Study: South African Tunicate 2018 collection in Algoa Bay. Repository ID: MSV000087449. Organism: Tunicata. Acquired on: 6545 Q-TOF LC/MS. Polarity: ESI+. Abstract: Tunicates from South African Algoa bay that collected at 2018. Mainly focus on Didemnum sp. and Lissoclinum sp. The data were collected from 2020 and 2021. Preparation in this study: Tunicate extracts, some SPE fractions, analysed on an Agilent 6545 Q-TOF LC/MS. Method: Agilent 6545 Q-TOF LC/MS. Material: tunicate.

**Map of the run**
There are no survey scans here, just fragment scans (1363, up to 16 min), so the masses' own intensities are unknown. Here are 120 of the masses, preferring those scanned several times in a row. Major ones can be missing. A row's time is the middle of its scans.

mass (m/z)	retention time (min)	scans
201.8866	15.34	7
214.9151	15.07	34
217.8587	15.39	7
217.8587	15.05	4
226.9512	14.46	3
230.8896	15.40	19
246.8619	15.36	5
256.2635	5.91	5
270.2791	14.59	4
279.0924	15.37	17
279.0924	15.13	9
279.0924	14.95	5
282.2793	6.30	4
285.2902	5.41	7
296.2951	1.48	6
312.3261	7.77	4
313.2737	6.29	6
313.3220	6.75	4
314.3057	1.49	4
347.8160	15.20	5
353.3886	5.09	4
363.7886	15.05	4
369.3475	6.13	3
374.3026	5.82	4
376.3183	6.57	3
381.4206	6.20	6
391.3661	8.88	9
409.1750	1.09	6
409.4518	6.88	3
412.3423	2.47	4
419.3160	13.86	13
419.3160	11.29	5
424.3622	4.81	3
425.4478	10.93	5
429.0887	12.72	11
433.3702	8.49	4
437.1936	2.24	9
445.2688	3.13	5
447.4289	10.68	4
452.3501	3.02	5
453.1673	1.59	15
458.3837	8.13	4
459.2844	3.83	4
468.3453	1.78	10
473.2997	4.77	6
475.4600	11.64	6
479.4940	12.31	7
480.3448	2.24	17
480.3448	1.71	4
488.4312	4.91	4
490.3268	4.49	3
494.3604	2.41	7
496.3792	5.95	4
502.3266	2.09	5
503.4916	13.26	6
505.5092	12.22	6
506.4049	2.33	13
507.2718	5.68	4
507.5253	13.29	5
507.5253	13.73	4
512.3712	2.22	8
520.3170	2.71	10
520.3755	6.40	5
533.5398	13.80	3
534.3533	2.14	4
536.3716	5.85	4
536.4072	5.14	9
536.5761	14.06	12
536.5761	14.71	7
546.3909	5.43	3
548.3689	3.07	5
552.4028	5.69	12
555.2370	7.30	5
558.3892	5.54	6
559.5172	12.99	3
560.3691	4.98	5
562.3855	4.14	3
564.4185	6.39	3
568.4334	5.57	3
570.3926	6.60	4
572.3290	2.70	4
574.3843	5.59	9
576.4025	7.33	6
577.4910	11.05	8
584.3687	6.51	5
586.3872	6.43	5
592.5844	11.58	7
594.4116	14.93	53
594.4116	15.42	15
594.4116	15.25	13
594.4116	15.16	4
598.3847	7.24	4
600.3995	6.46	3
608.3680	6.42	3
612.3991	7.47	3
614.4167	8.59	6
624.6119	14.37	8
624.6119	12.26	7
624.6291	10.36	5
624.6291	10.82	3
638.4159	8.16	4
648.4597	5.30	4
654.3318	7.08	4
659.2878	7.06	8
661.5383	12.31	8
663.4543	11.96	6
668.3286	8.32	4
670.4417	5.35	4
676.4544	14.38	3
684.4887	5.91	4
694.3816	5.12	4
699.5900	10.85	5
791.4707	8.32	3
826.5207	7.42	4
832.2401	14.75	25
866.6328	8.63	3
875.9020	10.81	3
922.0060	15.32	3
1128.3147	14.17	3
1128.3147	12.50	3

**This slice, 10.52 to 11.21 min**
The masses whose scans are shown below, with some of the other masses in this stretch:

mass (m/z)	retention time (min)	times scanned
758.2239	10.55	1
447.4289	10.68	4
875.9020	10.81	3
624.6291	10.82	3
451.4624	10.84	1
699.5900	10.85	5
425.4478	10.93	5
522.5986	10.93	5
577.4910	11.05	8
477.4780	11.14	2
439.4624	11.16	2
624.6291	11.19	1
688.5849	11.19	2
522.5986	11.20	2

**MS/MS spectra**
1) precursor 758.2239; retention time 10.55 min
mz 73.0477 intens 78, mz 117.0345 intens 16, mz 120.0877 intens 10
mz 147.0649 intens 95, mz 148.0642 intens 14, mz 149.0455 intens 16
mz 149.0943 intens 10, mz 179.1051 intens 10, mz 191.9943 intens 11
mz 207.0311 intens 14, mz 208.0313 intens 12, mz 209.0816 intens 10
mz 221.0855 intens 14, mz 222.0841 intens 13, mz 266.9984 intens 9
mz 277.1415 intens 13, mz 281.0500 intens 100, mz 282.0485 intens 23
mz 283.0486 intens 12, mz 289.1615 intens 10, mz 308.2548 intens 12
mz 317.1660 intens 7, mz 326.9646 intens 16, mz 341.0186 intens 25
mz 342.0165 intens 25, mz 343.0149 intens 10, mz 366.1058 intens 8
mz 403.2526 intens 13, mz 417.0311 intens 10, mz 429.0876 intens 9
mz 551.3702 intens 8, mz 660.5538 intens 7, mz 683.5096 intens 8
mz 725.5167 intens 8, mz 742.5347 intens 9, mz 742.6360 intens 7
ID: Likely siloxane background ion. (p = 0.95)

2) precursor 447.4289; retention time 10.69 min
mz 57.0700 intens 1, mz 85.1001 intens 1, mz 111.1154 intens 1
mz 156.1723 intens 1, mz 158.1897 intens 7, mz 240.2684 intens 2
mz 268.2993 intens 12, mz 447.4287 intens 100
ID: Ion formula probably C27H56N2NaO+. This ion alone may not settle the call. (p = 0.86).
Fragment ions: 57.0700 C4H9+; 85.1001 C6H13+; 158.1897 C10H24N+; 240.2684 C16H34N+; 268.2993 C18H38N+; 447.4287 C27H56N2NaO+ precursor

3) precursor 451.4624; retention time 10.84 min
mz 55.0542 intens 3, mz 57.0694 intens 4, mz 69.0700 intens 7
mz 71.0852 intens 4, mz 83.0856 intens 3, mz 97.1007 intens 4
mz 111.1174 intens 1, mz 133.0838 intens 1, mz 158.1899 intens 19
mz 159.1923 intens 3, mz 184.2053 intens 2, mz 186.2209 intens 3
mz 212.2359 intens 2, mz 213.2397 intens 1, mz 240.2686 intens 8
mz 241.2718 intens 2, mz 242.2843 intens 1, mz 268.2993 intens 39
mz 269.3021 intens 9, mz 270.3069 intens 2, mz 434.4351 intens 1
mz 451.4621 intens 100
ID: Likely formula C29H58N2O ([M+H]+, ion C29H59N2O+). (p = 0.91).
Fragment ions: 55.0542 C4H7+; 57.0694 C4H9+; 69.0700 C5H9+; 71.0852 C5H11+; 83.0856 C6H11+; 97.1007 C7H13+; 158.1899 C10H24N+; 184.2053 C12H26N+; 186.2209 C12H28N+; 212.2359 C14H30N+; 240.2686 C16H34N+; 268.2993 C18H38N+; 451.4621 C29H59N2O+ precursor
Ranked candidates for C29H58N2O [M+H]+: CCCCCCCCC=CCCCCCCCCNC(=O)NCCCCCCCCCC (in silico) (0.22); something else (0.78)

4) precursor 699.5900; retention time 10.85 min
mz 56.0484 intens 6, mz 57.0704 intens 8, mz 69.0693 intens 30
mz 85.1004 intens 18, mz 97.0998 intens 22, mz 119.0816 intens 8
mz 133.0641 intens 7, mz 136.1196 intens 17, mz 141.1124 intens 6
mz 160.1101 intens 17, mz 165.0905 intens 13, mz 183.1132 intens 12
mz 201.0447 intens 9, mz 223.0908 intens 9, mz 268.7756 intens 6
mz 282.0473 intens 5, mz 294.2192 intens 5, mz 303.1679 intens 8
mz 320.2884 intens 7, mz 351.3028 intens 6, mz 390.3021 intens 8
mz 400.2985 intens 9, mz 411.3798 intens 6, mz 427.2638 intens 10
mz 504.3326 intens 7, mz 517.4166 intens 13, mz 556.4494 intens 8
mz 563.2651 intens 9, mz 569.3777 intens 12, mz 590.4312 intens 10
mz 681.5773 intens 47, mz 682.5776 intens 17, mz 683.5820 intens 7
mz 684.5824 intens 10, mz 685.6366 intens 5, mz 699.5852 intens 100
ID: Neutral losses: H2O to 681.5773. Small ions: 141.1124 C6H13N4+, 85.1004 C6H13+, 69.0693 C5H9+, 57.0704 C4H9+, 56.0484 C3H6N+.

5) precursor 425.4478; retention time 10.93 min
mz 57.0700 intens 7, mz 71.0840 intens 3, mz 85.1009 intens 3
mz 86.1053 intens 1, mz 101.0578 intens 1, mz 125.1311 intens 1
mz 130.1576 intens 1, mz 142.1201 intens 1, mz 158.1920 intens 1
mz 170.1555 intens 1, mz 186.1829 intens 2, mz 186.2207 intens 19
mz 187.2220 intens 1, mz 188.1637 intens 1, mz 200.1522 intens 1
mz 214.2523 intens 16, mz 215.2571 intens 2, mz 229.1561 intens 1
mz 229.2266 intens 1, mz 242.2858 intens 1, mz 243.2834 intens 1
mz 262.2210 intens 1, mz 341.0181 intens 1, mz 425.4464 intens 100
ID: Tentatively 1-dodecyl-3-tetradecylurea, CCCCCCCCCCCCCCNC(=O)NCCCCCCCCCCCC or a related isomer (C27H56N2O, [M+H]+). This scan alone may not settle the call. (p = 0.56).
Fragment ions: 57.0700 C4H9+; 85.1009 C6H13+; 125.1311 C9H17+; 186.2207 C12H28N+; 214.2523 C14H32N+; 425.4464 C27H57N2O+ precursor

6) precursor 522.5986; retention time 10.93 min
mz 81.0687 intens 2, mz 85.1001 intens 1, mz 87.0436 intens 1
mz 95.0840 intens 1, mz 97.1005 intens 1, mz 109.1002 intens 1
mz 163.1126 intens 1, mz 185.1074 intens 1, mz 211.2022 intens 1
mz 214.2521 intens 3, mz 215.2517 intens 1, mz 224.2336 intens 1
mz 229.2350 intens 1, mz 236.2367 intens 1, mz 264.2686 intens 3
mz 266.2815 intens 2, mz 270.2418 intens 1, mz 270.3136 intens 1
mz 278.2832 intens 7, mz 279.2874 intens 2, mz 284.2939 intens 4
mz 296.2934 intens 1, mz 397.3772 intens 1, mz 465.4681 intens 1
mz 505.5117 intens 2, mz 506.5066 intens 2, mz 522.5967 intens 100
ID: Ion formula probably C36H76N+.

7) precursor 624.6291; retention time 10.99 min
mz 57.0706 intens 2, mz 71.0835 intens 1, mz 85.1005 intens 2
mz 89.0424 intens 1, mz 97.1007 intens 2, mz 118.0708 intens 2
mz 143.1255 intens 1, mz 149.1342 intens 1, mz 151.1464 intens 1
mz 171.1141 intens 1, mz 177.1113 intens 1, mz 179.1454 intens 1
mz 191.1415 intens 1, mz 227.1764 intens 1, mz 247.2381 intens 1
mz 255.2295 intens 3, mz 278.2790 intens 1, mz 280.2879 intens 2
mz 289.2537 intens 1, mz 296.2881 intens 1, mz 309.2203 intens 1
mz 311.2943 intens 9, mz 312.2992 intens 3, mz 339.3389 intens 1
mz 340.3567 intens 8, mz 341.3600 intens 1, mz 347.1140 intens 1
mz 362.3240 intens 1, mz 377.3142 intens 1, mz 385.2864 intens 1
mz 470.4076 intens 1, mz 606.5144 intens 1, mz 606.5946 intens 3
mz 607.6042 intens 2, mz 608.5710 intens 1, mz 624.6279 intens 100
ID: Ion formula probably C40H82NO3+. (p = 0.85).
Fragment ions: 57.0706 C4H9+; 85.1005 C6H13+; 97.1007 C7H13+; 191.1415 C13H19O+; 255.2295 C16H31O2+; 311.2943 C20H39O2+; 340.3567 C22H46NO+; 607.6042 C40H79O3+ (NH3 lost); 624.6279 C40H82NO3+ precursor

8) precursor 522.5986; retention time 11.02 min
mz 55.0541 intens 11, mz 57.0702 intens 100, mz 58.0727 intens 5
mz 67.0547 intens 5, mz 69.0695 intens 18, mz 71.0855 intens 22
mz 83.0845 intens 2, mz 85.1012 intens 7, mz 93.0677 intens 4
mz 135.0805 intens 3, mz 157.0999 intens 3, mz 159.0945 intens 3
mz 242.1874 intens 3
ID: The ion is C36H76N+. (p = 0.99).
Fragment ions: 55.0541 C4H7+; 57.0702 C4H9+; 69.0695 C5H9+; 71.0855 C5H11+; 85.1012 C6H13+

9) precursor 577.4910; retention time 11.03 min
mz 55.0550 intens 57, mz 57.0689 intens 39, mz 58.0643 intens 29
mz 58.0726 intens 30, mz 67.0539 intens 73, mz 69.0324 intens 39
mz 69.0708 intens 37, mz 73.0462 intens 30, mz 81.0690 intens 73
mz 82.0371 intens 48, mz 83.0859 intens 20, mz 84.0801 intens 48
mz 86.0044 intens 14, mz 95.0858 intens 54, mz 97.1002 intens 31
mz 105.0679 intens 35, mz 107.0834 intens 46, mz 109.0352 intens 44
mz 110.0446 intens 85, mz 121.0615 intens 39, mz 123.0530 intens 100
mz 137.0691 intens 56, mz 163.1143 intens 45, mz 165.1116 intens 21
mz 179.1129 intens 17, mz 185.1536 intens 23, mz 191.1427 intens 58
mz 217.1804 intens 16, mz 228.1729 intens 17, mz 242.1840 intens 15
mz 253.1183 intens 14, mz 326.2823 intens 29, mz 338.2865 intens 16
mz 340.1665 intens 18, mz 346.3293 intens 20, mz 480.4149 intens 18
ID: Small ions: 97.1002 C7H13+, 95.0858 C7H11+, 84.0801 C5H10N+, 83.0859 C6H11+, 81.0690 C6H9+, 67.0539 C5H7+, 58.0643 C3H8N+, 57.0689 C4H9+, 55.0550 C4H7+.

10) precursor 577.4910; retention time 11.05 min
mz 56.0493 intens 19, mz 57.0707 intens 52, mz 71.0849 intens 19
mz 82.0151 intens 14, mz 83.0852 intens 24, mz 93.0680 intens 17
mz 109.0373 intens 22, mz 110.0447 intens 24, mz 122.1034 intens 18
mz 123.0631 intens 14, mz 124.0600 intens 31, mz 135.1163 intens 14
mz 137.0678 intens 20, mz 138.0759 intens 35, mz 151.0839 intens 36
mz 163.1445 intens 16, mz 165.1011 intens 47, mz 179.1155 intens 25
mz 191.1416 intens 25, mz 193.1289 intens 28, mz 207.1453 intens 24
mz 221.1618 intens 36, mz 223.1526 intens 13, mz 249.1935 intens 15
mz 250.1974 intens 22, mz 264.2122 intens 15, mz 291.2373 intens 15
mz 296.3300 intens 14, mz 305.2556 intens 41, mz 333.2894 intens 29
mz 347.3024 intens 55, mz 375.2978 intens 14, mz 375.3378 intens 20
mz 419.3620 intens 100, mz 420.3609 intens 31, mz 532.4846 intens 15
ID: Small ions: 135.1163 C10H15+, 83.0852 C6H11+, 71.0849 C5H11+, 57.0707 C4H9+, 56.0493 C3H6N+.

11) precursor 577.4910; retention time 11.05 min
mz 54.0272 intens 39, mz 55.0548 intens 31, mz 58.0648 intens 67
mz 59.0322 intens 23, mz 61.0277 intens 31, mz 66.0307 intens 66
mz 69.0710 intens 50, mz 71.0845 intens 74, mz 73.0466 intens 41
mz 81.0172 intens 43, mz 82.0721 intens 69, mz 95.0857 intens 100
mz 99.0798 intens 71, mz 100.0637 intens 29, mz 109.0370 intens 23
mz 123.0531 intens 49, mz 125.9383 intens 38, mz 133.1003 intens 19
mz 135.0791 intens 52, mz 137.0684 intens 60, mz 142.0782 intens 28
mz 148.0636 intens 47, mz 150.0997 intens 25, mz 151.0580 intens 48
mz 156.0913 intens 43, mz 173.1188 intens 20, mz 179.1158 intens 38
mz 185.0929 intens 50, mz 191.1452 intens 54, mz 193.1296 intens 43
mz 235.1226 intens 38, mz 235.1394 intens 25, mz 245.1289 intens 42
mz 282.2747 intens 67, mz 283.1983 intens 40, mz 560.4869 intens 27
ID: Small ions: 133.1003 C10H13+, 95.0857 C7H11+, 71.0845 C5H11+, 61.0277 C2H5O2+, 58.0648 C3H8N+, 55.0548 C4H7+.

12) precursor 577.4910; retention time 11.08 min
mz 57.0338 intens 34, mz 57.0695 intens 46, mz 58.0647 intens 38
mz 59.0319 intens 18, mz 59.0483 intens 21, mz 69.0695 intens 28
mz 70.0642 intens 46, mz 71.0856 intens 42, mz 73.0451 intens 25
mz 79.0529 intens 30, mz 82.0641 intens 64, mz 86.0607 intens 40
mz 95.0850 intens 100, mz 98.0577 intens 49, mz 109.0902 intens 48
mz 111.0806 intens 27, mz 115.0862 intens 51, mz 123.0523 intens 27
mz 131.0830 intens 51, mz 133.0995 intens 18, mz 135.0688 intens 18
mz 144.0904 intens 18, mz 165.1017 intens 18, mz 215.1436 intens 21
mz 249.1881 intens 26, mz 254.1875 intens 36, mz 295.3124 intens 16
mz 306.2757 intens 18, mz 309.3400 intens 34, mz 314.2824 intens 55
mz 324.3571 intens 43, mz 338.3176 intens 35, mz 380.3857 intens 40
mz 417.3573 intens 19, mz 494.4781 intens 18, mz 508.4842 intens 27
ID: Small ions: 115.0862 C5H11N2O+, 111.0806 C7H11O+, 95.0850 C7H11+, 86.0607 C4H8NO+, 82.0641 C5H8N+, 71.0856 C5H11+, 70.0642 C4H8N+, 69.0695 C5H9+, 59.0483 C3H7O+, 58.0647 C3H8N+, 57.0695 C4H9+, 57.0338 C3H5O+.

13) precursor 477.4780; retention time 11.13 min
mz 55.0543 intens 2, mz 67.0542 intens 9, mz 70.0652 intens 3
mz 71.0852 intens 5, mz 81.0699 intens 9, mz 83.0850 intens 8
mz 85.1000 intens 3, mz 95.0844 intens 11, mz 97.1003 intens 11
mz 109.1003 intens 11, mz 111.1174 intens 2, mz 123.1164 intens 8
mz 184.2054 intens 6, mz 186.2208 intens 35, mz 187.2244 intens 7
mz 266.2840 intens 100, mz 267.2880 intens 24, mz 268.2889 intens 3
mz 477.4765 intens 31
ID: Likely formula C31H60N2O ([M+H]+, ion C31H61N2O+). (p = 0.89).
Fragment ions: 67.0542 C5H7+; 71.0852 C5H11+; 81.0699 C6H9+; 83.0850 C6H11+; 95.0844 C7H11+; 97.1003 C7H13+; 109.1003 C8H13+; 123.1164 C9H15+; 184.2054 C12H26N+; 186.2208 C12H28N+; 266.2840 C18H36N+; 477.4765 C31H61N2O+ precursor
Ranked candidates for C31H60N2O [M+H]+: CCCCCC=CCC=CCCCCCCCCNC(=O)NCCCCCCCCCCCC (in silico) (0.19); something else (0.81)

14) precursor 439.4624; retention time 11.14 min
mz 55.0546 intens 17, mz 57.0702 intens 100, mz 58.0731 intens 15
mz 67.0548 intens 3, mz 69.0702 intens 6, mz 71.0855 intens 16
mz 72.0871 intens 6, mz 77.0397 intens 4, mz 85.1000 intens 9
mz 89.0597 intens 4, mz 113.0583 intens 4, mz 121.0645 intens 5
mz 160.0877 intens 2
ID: Likely formula C28H58N2O ([M+H]+, ion C28H59N2O+). (p = 0.96).
Fragment ions: 55.0546 C4H7+; 57.0702 C4H9+; 69.0702 C5H9+; 71.0855 C5H11+; 85.1000 C6H13+
Ranked candidates for C28H58N2O [M+H]+: CCCCCCCCCCCCCCCNC(=O)NCCCCCCCCCCCC (in silico) (0.10); CCCCCCCCCCCCCCCCNC(=O)NCCCCCCCCCCC (in silico) (0.05); something else (0.85)

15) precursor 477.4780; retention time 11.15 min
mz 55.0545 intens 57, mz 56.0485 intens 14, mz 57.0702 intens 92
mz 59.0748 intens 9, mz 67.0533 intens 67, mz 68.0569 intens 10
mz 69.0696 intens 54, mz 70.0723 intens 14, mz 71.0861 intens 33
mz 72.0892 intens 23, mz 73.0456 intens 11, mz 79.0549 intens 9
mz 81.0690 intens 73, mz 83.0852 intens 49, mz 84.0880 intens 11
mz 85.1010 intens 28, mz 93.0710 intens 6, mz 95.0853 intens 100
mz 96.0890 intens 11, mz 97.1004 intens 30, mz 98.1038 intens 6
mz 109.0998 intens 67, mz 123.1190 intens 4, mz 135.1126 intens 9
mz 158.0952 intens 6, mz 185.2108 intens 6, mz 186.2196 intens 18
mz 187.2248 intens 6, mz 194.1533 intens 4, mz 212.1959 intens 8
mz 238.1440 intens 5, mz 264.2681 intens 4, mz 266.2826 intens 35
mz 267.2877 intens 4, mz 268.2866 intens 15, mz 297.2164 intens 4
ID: Ion formula probably C31H61N2O+. (p = 0.72).
Fragment ions: 55.0545 C4H7+; 56.0485 C3H6N+; 57.0702 C4H9+; 67.0533 C5H7+; 69.0696 C5H9+; 71.0861 C5H11+; 79.0549 C6H7+; 81.0690 C6H9+; 83.0852 C6H11+; 85.1010 C6H13+; 95.0853 C7H11+; 97.1004 C7H13+; 194.1533 C12H20NO+; 266.2826 C18H36N+
Ranked candidates for C31H60N2O [M+H]+: CCCCCC=CCC=CCCCCCCCCNC(=O)NCCCCCCCCCCCC (in silico) (0.18); something else (0.82)

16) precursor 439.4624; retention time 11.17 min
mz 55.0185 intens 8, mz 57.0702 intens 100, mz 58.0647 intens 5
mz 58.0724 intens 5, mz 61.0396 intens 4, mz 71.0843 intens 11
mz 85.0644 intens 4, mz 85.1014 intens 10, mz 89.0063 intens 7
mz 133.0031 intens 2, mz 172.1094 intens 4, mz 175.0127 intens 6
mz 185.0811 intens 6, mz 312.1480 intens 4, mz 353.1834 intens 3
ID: Likely formula C28H58N2O ([M+H]+, ion C28H59N2O+). (p = 0.95).
Fragment ions: 55.0185 C3H3O+; 57.0702 C4H9+; 58.0647 C3H8N+; 85.1014 C6H13+
Ranked candidates for C28H58N2O [M+H]+: CCCCCCCCCCCCCCCNC(=O)NCCCCCCCCCCCC (in silico) (0.10); CCCCCCCCCCCCCCCCNC(=O)NCCCCCCCCCCC (in silico) (0.05); something else (0.85)

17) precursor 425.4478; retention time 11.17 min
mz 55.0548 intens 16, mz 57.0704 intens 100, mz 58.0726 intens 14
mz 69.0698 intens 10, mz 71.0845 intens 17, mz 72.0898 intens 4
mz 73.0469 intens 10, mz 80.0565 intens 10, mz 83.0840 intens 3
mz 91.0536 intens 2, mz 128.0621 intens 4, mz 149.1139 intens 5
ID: Ion formula probably C27H57N2O+. (p = 0.62).
Fragment ions: 55.0548 C4H7+; 57.0704 C4H9+; 69.0698 C5H9+; 71.0845 C5H11+

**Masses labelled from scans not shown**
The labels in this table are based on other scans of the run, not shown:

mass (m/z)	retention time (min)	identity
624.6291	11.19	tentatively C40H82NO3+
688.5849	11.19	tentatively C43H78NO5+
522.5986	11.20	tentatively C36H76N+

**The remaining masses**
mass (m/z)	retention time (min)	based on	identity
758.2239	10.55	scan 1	probably a siloxane background ion
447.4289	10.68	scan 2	tentatively C27H56N2NaO+
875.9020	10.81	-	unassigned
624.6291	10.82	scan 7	tentatively C40H82NO3+
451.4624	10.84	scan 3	probably C29H58N2O [M+H]+
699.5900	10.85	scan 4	unassigned
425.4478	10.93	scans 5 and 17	tentatively 1-dodecyl-3-tetradecylurea or an isomer, C27H56N2O [M+H]+, usually a lab contaminant
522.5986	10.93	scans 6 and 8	tentatively C36H76N+
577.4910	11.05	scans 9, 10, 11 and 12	unassigned
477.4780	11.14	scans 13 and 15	probably C31H60N2O [M+H]+
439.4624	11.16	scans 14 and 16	probably C28H58N2O [M+H]+